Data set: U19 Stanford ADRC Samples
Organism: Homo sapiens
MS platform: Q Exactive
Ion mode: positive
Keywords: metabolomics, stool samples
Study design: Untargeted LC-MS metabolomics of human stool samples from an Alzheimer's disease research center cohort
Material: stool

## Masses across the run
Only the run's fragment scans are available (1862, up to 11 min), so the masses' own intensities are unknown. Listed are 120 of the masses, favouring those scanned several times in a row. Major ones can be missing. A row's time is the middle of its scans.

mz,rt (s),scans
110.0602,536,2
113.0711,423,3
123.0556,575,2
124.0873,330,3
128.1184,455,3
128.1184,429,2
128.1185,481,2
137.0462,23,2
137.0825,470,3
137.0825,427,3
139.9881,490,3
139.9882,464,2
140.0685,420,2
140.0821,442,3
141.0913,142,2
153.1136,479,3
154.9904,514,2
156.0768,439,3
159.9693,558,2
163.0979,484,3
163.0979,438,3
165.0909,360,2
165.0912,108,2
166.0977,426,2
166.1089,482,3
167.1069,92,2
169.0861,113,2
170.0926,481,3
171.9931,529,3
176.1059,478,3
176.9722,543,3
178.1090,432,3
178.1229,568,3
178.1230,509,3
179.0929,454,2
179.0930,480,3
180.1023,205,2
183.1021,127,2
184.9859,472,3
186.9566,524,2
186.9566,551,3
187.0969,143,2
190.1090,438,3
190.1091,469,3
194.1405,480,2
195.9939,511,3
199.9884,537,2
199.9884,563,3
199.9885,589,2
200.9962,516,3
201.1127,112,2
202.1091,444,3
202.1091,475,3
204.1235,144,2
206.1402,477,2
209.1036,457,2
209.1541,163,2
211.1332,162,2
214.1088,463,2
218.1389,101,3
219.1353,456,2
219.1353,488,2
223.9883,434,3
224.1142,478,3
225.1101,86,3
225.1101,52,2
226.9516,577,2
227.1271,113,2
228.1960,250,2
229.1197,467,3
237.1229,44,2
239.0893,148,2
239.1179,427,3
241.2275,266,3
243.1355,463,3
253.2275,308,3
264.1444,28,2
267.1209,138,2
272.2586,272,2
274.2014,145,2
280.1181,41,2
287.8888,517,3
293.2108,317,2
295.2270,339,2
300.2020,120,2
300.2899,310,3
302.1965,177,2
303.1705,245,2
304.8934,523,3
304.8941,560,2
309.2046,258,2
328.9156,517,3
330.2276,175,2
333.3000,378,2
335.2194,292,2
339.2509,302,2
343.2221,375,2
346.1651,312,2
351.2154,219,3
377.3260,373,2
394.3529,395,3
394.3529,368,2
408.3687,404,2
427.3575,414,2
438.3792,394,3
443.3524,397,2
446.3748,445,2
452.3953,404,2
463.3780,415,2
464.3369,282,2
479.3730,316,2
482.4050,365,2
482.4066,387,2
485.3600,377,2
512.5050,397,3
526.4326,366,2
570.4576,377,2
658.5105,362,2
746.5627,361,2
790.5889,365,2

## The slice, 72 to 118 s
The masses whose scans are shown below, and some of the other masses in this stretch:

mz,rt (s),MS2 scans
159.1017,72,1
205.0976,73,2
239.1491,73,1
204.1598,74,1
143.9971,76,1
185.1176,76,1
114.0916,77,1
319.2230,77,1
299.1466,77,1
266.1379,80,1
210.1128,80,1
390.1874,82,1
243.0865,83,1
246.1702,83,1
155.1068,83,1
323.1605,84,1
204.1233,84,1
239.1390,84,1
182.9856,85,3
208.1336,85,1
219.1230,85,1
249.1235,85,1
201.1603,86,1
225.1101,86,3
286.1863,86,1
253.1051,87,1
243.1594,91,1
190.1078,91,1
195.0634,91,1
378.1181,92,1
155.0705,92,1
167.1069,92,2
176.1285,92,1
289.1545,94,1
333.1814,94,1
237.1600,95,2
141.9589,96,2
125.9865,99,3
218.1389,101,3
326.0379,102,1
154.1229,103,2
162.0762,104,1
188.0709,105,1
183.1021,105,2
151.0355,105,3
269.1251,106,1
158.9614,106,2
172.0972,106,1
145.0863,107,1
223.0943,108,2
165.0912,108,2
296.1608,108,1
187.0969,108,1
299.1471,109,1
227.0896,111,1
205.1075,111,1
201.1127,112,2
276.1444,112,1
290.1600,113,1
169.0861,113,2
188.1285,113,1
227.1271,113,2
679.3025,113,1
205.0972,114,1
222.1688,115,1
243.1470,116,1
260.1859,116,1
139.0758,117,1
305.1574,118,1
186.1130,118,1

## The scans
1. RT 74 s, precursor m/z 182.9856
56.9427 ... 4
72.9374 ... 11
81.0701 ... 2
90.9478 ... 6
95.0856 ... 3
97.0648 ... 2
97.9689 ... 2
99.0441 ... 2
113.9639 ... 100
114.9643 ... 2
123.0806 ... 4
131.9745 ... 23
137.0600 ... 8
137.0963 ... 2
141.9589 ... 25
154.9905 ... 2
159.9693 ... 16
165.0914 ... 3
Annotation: Likely inorganic or metal-containing ion.

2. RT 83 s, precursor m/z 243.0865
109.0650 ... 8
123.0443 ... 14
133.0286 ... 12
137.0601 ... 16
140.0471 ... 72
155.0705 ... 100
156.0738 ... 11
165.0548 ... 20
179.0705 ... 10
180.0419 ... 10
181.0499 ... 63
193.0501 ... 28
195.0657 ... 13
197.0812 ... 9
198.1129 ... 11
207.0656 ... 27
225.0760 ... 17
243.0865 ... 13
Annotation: Likely formula C11H14O6 ([M+H]+, ion C11H15O6+). Class: Organooxygen compounds.
Structure candidates for C11H14O6 [M+H]+, most likely first: 0.48 2,3-dihydroxy-1-(4-hydroxy-3,5-dimethoxyphenyl)propan-1-one, COc1cc(C(=O)C(O)CO)cc(OC)c1O; 0.04 methyl 2-hydroxy-2-(4-hydroxy-3,5-dimethoxyphenyl)acetate, COC(=O)C(O)c1cc(OC)c(O)c(OC)c1; 0.48 other
Peak assignments: 109.0650 C7H9O+ (loss of C4H6O5); 123.0443 C7H7O2+ (loss of C4H8O4); 133.0286 C8H5O2+; 137.0601 C8H9O2+ (loss of C3H6O4); 140.0471 C7H8O3+•; 155.0705 C8H11O3+ (loss of C3H4O3); 165.0548 C9H9O3+ (loss of C2H6O3); 179.0705 C10H11O3+ (loss of CH2O2 + H2O); 181.0499 C9H9O4+ (loss of C2H6O2); 193.0501 C10H9O4+; 195.0657 C10H11O4+ (loss of CH4O2); 197.0812 C10H13O4+ (loss of CH2O2); 207.0656 C11H11O4+ (loss of 2 H2O); 225.0760 C11H13O5+ (loss of H2O); 243.0865 precursor

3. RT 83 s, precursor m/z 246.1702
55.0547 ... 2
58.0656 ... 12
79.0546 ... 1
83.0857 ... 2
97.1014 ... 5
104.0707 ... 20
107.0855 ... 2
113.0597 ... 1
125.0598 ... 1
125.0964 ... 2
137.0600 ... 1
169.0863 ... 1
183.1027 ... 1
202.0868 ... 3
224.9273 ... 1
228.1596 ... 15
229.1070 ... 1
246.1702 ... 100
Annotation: The ion is C12H24NO4+.
Peak assignments: 55.0547 C4H7+ (loss of C8H17NO4); 58.0656 C3H8N+ (loss of C9H16O4); 79.0546 C6H7+; 83.0857 C6H11+ (loss of C6H13NO4); 97.1014 C7H13+ (loss of C5H11NO4); 104.0707 C4H10NO2+ (loss of C8H14O2); 107.0855 C8H11+; 113.0597 C6H9O2+ (loss of C6H15NO2); 125.0598 C7H9O2+; 125.0964 C8H13O+ (loss of C4H11NO3); 169.0863 C9H13O3+; 183.1027 C10H15O3+; 228.1596 C12H22NO3+ (loss of H2O); 246.1702 precursor

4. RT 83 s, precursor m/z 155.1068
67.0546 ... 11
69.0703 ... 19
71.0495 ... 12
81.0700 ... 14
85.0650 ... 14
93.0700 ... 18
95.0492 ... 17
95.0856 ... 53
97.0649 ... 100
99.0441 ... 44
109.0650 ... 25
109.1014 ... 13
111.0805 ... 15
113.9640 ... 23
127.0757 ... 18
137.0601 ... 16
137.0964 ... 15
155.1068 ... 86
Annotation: The ion is C9H15O2+.
Peak assignments: 67.0546 C5H7+ (loss of C4H8O2); 69.0703 C5H9+ (loss of C4H6O2); 71.0495 C4H7O+ (loss of C5H8O); 81.0700 C6H9+ (loss of C3H6O2); 85.0650 C5H9O+ (loss of C4H6O); 93.0700 C7H9+ (loss of C2H6O2); 95.0492 C6H7O+ (loss of C3H8O); 95.0856 C7H11+ (loss of C2H4O2); 97.0649 C6H9O+ (loss of C3H6O); 99.0441 C5H7O2+ (loss of C4H8); 109.0650 C7H9O+ (loss of C2H6O); 109.1014 C8H13+ (loss of CH2O2); 111.0805 C7H11O+ (loss of C2H4O); 127.0757 C7H11O2+ (loss of C2H4); 137.0964 C9H13O+ (loss of H2O); 155.1068 precursor

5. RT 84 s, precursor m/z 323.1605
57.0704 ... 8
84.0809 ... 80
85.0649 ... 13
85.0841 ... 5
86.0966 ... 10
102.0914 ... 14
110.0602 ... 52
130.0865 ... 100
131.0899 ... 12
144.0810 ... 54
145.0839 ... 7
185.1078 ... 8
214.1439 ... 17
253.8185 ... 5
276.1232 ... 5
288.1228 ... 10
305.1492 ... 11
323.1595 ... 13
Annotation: Likely formula C16H22N2O5 ([M+H]+, ion C16H23N2O5+).
Peak assignments: 57.0704 C4H9+; 84.0809 C5H10N+; 85.0649 C5H9O+; 86.0966 C5H12N+; 102.0914 C5H12NO+; 110.0602 C6H8NO+; 130.0865 C6H12NO2+ (loss of C10H11NO3); 144.0810 C10H10N+ (loss of C6H13NO5); 185.1078 C12H13N2+ (loss of C4H10O5); 214.1439 C11H20NO3+ (loss of C5H3NO2); 276.1232 C15H18NO4+ (loss of CH5NO); 288.1228 C16H18NO4+ (loss of H2O + NH3); 305.1492 C16H21N2O4+ (loss of H2O); 323.1595 precursor

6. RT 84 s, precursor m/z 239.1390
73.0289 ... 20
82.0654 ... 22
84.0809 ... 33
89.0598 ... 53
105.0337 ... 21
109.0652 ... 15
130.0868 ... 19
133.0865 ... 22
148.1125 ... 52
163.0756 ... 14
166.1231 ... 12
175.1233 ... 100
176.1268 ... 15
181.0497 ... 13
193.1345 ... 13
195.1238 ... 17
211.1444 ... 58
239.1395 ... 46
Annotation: The ion is C12H19N2O3+.
Peak assignments: 73.0289 C3H5O2+ (loss of C9H14N2O); 82.0654 C5H8N+ (loss of C7H11NO3); 84.0809 C5H10N+ (loss of C7H9NO3); 105.0337 C7H5O+ (loss of C5H14N2O2); 109.0652 C7H9O+ (loss of C5H10N2O2); 130.0868 C6H12NO2+ (loss of C6H7NO); 148.1125 C10H14N+ (loss of C2H5NO3); 163.0756 C10H11O2+ (loss of C2H8N2O); 166.1231 C10H16NO+ (loss of C2H3NO2); 175.1233 C11H15N2+ (loss of CH2O2 + H2O); 193.1345 C11H17N2O+ (loss of CH2O2); 211.1444 C11H19N2O2+ (loss of CO); 239.1395 precursor

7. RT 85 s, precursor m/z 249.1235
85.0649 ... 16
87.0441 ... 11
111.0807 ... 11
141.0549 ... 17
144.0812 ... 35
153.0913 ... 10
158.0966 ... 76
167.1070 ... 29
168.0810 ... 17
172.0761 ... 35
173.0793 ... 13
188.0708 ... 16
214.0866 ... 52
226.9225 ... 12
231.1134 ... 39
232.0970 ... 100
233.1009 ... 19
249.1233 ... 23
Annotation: Likely formula C13H16N2O3 ([M+H]+, ion C13H17N2O3+).
Structure candidates for C13H16N2O3 [M+H]+, most likely first: 0.19 2-amino-3-[2-(2-hydroxyethyl)-1H-indol-3-yl]propanoic acid, NC(Cc1c(CCO)[nH]c2ccccc12)C(=O)O; 0.03 NC(CC12OCCC1Nc1ccccc12)C(=O)O; 0.03 NC(CC12CCOC1Nc1ccccc12)C(=O)O; 0.75 other
Peak assignments: 85.0649 C5H9O+ (loss of C8H8N2O2); 87.0441 C4H7O2+ (loss of C9H10N2O); 111.0807 C7H11O+ (loss of C6H6N2O2); 141.0549 C7H9O3+ (loss of C6H8N2); 144.0812 C10H10N+ (loss of C3H7NO3); 153.0913 C9H13O2+ (loss of C4H4N2O); 158.0966 C11H12N+ (loss of C2H5NO3); 167.1070 C10H15O2+ (loss of C3H2N2O); 168.0810 C12H10N+; 172.0761 C11H10NO+ (loss of C2H7NO2); 188.0708 C11H10NO2+ (loss of C2H7NO); 214.0866 C13H12NO2+ (loss of H2O + NH3); 231.1134 C13H15N2O2+ (loss of H2O); 232.0970 C13H14NO3+ (loss of NH3); 249.1233 precursor

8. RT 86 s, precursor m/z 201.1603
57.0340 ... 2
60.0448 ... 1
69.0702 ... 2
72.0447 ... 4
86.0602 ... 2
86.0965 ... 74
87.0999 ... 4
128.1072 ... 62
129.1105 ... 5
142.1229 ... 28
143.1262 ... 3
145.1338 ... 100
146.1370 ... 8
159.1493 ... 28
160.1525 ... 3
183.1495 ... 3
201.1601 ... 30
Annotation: C10H20N2O2, [M+H]+, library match (level 2). SMILES CCC(=O)NCCCCCNC(C)=O A positional isomer or stereoisomer could give the same spectrum.
Peak assignments: 57.0340 C3H5O+ (loss of C7H16N2O); 60.0448 C2H6NO+ (loss of C8H15NO); 69.0702 C5H9+ (loss of C5H12N2O2); 72.0447 C3H6NO+ (loss of C7H15NO); 86.0602 C4H8NO+ (loss of C6H13NO); 86.0965 C5H12N+ (loss of C5H9NO2); 128.1072 C7H14NO+ (loss of C3H7NO); 142.1229 C8H16NO+ (piece *CCCCCNC(=O)CC); 145.1338 C7H17N2O+ (piece *NCCCCCNC(C)=O); 159.1493 C8H19N2O+ (loss of C2H2O); 183.1495 C10H19N2O+ (loss of H2O); 201.1601 precursor

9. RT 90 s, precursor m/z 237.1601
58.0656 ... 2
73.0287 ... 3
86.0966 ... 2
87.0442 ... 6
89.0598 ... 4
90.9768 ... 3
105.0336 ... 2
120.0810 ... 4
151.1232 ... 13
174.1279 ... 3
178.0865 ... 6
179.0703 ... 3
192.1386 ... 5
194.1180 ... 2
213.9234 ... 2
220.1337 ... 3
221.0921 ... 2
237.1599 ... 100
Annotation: Tentative composition C13H21N2O2+.
Peak assignments: 58.0656 C3H8N+ (loss of C10H13NO2); 73.0287 C3H5O2+ (loss of C10H16N2); 86.0966 C5H12N+ (loss of C8H9NO2); 87.0442 C4H7O2+ (loss of C9H14N2); 105.0336 C7H5O+ (loss of C6H16N2O); 120.0810 C8H10N+ (loss of C5H11NO2); 151.1232 C9H15N2+ (loss of C4H6O2); 174.1279 C12H16N+ (loss of CH5NO2); 178.0865 C10H12NO2+ (loss of C3H9N); 192.1386 C12H18NO+ (loss of CH3NO); 194.1180 C11H16NO2+ (loss of C2H5N); 220.1337 C13H18NO2+ (loss of NH3); 237.1599 precursor

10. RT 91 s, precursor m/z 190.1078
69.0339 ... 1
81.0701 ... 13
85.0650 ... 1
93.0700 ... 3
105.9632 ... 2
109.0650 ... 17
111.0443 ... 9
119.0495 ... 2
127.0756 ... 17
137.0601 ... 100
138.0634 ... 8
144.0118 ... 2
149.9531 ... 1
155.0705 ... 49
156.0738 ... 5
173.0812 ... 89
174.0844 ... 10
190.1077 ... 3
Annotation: The ion is C8H16NO4+.
Peak assignments: 81.0701 C6H9+ (loss of C2H7NO4); 109.0650 C7H9O+; 111.0443 C6H7O2+; 127.0756 C7H11O2+ (loss of CH5NO2); 137.0601 C8H9O2+ (loss of 2 H2O + NH3); 155.0705 C8H11O3+ (loss of H2O + NH3); 173.0812 C8H13O4+ (loss of NH3); 190.1077 precursor

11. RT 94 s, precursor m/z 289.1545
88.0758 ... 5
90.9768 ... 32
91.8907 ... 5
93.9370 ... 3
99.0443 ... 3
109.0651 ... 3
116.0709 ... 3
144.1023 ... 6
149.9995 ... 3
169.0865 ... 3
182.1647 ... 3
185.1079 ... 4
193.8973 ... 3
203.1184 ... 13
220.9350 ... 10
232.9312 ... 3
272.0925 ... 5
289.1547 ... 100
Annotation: By mass alone: 169.0865 C9H13O3+, 144.1023 C7H14NO2+, 116.0709 C5H10NO2+, 109.0651 C7H9O+, 99.0443 C5H7O2+, 88.0758 C4H10NO+.

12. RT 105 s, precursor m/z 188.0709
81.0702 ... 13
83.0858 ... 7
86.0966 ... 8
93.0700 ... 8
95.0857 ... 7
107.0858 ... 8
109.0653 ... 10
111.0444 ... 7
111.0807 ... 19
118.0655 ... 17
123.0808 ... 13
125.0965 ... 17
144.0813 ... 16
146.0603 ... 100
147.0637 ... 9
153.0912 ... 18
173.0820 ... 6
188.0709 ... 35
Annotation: The ion is C11H10NO2+.
Peak assignments: 111.0444 C6H7O2+ (loss of C5H3N); 118.0655 C8H8N+ (loss of C3H2O2); 144.0813 C10H10N+ (loss of CO2); 146.0603 C9H8NO+ (loss of C2H2O); 188.0709 precursor

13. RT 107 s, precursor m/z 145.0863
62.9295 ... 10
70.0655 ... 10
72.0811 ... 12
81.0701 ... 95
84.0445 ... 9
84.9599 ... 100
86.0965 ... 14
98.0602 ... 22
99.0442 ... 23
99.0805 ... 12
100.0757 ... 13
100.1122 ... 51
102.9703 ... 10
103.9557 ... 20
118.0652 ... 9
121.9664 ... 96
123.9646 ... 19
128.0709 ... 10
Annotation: Neutral losses: CH2O2 to 99.0805, C2H6O to 99.0442, CH2O2 + H2O to 81.0701. By mass alone: 100.0757 C5H10NO+, 99.0805 C6H11O+, 99.0442 C5H7O2+, 98.0602 C5H8NO+, 84.0445 C4H6NO+, 81.0701 C6H9+, 72.0811 C4H10N+, 70.0655 C4H8N+.

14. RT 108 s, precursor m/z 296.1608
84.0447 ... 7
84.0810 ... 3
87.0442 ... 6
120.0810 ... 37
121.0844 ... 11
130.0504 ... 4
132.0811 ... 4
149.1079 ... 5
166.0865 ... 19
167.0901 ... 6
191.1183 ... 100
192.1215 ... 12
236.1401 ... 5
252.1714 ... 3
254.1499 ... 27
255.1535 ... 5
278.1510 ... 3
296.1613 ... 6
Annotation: Tentative composition C14H22N3O4+.
Structure candidates for C14H18N2O4 [M+NH4]+, most likely first: 0.15 2-(2-acetamidopropanoylamino)-3-phenylpropanoic acid, CC(=O)NC(C)C(=O)NC(Cc1ccccc1)C(=O)O; 0.85 other
Peak assignments: 84.0447 C4H6NO+; 87.0442 C4H7O2+; 120.0810 C8H10N+ (loss of C6H12N2O4); 149.1079 C9H13N2+ (loss of C5H9NO4); 166.0865 C9H12NO2+ (loss of C5H10N2O2); 191.1183 C11H15N2O+ (loss of C3H7NO3); 236.1401 C12H18N3O2+ (loss of C2H4O2); 254.1499 C12H20N3O3+ (loss of C2H2O); 296.1613 precursor

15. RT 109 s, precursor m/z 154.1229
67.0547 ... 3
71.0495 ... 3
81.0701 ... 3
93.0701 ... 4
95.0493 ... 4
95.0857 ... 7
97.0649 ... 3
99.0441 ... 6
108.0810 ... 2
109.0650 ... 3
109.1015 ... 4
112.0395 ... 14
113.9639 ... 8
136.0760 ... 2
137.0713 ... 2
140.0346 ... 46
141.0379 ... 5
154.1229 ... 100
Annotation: Tentative composition C9H16NO+.

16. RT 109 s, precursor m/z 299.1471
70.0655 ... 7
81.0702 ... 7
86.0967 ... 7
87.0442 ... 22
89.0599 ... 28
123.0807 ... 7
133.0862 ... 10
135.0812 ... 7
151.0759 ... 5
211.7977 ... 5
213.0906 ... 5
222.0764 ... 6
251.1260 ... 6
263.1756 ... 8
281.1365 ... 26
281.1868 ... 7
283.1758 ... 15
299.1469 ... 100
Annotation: Neutral losses: H2O to 281.1365. By mass alone: 135.0812 C9H11O+, 133.0862 C6H13O3+, 123.0807 C8H11O+, 89.0599 C4H9O2+, 87.0442 C4H7O2+, 86.0967 C5H12N+, 81.0702 C6H9+, 70.0655 C4H8N+. Often a marker: 133.0862 (polyethylene glycol unit), 89.0599 (polyethylene glycol unit), 86.0967 (leucine or isoleucine immonium); isomers are possible.

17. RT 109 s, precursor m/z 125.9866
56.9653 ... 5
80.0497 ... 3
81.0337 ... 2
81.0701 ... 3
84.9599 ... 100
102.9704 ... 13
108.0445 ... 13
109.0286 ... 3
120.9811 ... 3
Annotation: Reads as calcium adduct ion (CaC3H4NO2+).

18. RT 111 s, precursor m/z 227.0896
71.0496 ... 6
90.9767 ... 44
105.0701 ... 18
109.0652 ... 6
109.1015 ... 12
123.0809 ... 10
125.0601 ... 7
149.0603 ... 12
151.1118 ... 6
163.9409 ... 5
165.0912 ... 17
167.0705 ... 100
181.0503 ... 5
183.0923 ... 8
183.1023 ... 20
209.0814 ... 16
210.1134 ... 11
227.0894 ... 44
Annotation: Likely formula C9H16O5 ([M+Na]+, ion C9H16NaO5+). This ion alone may not settle the call.
Peak assignments: 71.0496 C4H7O+ (loss of C5H9NaO4); 105.0701 C8H9+; 109.0652 C7H9O+; 109.1015 C8H13+ (loss of CH3NaO5); 123.0809 C8H11O+; 125.0601 C7H9O2+; 149.0603 C9H9O2+; 167.0705 C9H11O3+; 227.0894 precursor

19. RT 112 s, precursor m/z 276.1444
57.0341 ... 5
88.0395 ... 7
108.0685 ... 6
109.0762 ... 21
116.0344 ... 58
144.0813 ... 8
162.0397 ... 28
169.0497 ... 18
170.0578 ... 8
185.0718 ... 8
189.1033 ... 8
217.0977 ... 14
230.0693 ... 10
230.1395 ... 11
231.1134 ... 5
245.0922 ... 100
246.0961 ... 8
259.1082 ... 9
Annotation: Tentative composition C12H22NO6+. A better scan would help confirm this. Some main peaks are unassigned, so the spectrum may be mixed.

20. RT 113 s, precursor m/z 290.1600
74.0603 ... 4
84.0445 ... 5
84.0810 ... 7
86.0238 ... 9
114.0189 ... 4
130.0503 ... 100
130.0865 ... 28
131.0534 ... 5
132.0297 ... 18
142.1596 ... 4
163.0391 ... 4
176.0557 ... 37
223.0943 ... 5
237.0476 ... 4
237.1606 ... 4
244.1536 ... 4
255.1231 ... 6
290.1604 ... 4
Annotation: Likely formula C13H23NO6 ([M+H]+, ion C13H24NO6+). Class: Carboxylic acids and derivatives.
Peak assignments: 84.0445 C4H6NO+; 84.0810 C5H10N+; 86.0238 C3H4NO2+; 130.0503 C5H8NO3+ (loss of C8H16O3); 130.0865 C6H12NO2+ (loss of C7H12O4); 132.0297 C4H6NO4+ (loss of C9H18O2); 176.0557 C6H10NO5+ (loss of C7H14O); 255.1231 C13H19O5+ (loss of H2O + NH3); 290.1604 precursor

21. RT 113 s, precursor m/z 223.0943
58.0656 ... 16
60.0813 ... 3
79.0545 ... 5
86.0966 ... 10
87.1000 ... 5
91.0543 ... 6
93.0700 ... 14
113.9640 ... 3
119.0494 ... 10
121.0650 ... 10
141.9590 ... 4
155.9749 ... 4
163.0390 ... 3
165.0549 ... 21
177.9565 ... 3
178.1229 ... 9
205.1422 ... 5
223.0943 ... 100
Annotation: By mass alone: 93.0700 C7H9+, 86.0966 C5H12N+, 79.0545 C6H7+, 60.0813 C3H10N+, 58.0656 C3H8N+. Often a marker: 86.0966 (leucine or isoleucine immonium); isomers are possible.

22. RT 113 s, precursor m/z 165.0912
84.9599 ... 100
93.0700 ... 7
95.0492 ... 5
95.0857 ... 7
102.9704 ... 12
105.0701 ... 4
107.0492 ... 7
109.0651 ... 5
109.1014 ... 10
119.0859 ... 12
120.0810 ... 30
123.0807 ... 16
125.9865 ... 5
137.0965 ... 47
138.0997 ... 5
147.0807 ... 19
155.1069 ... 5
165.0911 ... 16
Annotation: Neutral losses: H2O to 147.0807, CO to 137.0965, C2H2O to 123.0807, CH2O2 to 119.0859. By mass alone: 137.0965 C9H13O+, 123.0807 C8H11O+, 120.0810 C8H10N+, 119.0859 C9H11+, 109.1014 C8H13+, 107.0492 C7H7O+, 95.0857 C7H11+, 93.0700 C7H9+. Often a marker: 120.0810 (phenylalanine immonium); isomers are possible.

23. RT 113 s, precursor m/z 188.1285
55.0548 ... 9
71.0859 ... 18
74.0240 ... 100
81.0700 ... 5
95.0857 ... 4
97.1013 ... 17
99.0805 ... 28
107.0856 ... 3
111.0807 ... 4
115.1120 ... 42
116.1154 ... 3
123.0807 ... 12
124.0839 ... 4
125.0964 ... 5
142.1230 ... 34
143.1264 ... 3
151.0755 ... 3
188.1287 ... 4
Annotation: [M+H]+ of C9H17NO3, probably 2-amino-4-oxononanoic acid, CCCCCC(=O)CC(N)C(=O)O. Class: Carboxylic acids and derivatives.
Structure candidates for C9H17NO3 [M+H]+, most likely first: 0.70 2-amino-4-oxononanoic acid, CCCCCC(=O)CC(N)C(=O)O; 0.30 other
Peak assignments: 55.0548 C4H7+ (loss of C5H11NO3); 71.0859 C5H11+ (piece *CCCCC); 74.0240 C2H4NO2+ (loss of C7H14O); 81.0700 C6H9+ (loss of C3H9NO3); 95.0857 C7H11+ (loss of C2H7NO3); 97.1013 C7H13+ (loss of C2H5NO3); 99.0805 C6H11O+ (piece *C(=O)CCCCC); 111.0807 C7H11O+ (loss of C2H7NO2); 115.1120 C7H15O+ (piece *CC(=O)CCCCC); 123.0807 C8H11O+; 125.0964 C8H13O+ (loss of CH5NO2); 142.1230 C8H16NO+ (loss of CH2O2); 188.1287 precursor

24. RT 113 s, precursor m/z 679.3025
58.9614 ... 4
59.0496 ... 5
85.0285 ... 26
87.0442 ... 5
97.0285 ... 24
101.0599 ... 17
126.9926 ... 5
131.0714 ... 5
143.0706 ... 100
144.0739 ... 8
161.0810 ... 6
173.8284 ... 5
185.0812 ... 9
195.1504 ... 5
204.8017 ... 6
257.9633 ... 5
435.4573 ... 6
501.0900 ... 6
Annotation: By mass alone: 161.0810 C7H13O4+, 143.0706 C7H11O3+, 101.0599 C5H9O2+, 97.0285 C5H5O2+, 87.0442 C4H7O2+, 85.0285 C4H5O2+, 59.0496 C3H7O+.

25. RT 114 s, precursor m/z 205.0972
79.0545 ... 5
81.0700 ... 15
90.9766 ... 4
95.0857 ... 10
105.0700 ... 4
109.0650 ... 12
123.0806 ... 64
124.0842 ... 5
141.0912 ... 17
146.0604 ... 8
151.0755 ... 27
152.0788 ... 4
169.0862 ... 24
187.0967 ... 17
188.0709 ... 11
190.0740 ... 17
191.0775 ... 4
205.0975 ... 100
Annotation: Likely formula C11H12N2O2 ([M+H]+, ion C11H13N2O2+).
Peak assignments: 79.0545 C6H7+ (loss of C5H6N2O2); 81.0700 C6H9+ (loss of C5H4N2O2); 95.0857 C7H11+ (loss of C4H2N2O2); 105.0700 C8H9+ (loss of C3H4N2O2); 109.0650 C7H9O+ (loss of C4H4N2O); 123.0806 C8H11O+ (loss of C3H2N2O); 146.0604 C9H8NO+ (loss of C2H5NO); 151.0755 C9H11O2+ (loss of C2H2N2); 188.0709 C11H10NO2+ (loss of NH3); 190.0740 C10H10N2O2+•; 205.0975 precursor

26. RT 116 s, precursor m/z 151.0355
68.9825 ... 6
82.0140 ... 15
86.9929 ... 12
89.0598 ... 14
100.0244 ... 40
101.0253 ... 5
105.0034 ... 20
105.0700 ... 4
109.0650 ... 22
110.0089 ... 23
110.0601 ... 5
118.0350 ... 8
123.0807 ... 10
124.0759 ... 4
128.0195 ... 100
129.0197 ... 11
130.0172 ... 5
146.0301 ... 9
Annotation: Reads as magnesium adduct ion (MgC5H7N2O2+).

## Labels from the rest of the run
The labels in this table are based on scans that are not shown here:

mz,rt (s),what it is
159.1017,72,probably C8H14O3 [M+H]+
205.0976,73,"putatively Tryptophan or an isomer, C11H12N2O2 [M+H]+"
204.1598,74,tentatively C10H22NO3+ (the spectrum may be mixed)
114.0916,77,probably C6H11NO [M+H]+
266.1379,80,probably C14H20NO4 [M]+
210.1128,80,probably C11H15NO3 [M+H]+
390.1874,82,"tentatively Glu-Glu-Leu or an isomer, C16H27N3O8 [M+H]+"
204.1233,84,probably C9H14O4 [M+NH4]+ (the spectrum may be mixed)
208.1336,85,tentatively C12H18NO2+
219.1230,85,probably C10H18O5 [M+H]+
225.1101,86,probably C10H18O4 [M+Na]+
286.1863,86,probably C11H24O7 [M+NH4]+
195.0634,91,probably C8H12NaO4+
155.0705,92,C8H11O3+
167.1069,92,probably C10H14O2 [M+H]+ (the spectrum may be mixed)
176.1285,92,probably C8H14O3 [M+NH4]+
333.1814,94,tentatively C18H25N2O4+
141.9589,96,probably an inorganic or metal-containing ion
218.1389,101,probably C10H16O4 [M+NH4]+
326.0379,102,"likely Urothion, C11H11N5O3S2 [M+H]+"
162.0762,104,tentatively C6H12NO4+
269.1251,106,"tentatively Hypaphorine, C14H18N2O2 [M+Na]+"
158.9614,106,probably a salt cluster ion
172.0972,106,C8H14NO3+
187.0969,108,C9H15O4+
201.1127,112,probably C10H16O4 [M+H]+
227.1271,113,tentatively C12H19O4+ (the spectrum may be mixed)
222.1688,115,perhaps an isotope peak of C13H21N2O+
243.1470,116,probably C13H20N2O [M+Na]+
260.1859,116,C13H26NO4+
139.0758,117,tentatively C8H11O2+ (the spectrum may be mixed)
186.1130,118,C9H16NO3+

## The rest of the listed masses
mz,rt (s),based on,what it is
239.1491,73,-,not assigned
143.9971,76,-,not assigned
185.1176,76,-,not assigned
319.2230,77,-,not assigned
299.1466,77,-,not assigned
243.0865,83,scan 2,probably C11H14O6 [M+H]+
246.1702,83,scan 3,C12H24NO4+
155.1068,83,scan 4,C9H15O2+
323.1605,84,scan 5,probably C16H22N2O5 [M+H]+
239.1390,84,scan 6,C12H19N2O3+
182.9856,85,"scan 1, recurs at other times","probably an inorganic or metal-containing ion (perhaps background, or a peak's tail)"
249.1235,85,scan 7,probably C13H16N2O3 [M+H]+
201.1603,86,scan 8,"putatively CCC(=O)NCCCCCNC(C)=O, C10H20N2O2 [M+H]+"
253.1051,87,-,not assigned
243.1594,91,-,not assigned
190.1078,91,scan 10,C8H16NO4+
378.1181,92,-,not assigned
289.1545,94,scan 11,not assigned
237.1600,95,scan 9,tentatively C13H21N2O2+
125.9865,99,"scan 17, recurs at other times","probably a calcium adduct ion (perhaps background, or a peak's tail)"
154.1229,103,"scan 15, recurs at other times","tentatively C9H16NO+ (perhaps background, or a peak's tail)"
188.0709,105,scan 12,C11H10NO2+
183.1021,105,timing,probably [M+H-H2O]+ of the molecule that gives 218.1389 (C10H16O4)
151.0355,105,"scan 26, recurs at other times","probably a magnesium adduct ion (perhaps background, or a peak's tail)"
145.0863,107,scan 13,not assigned
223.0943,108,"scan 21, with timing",probably [M+Na]+ of the molecule that gives 201.1127 (C10H16O4)
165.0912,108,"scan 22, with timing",probably [M+H-2H2O]+ of the molecule that gives 201.1127 (C10H16O4)
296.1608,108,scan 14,tentatively C14H22N3O4+
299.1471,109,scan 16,not assigned
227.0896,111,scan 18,probably C9H16O5 [M+Na]+
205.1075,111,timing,probably [M+H]+ of the molecule that gives 227.0896 (C9H16O5)
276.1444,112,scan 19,tentatively C12H22NO6+ (the spectrum may be mixed)
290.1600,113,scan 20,probably C13H23NO6 [M+H]+
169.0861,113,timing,probably [M+H-2H2O]+ of the molecule that gives 227.0896 (C9H16O5)
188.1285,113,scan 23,"likely 2-amino-4-oxononanoic acid, C9H17NO3 [M+H]+"
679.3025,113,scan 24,not assigned
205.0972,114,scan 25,probably C11H12N2O2 [M+H]+
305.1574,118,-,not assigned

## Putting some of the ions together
- At 101 s, 2 masses probably come from one molecule, C10H16O4: 218.1389 [M+NH4]+ and 183.1021 [M+H-H2O]+.
- At 111 s, 3 masses probably come from one molecule, C9H16O5: 227.0896 [M+Na]+, 205.1075 [M+H]+ and 169.0861 [M+H-2H2O]+.
- At 112 s, 3 masses probably come from one molecule, C10H16O4: 201.1127 [M+H]+, 223.0943 [M+Na]+ and 165.0912 [M+H-2H2O]+.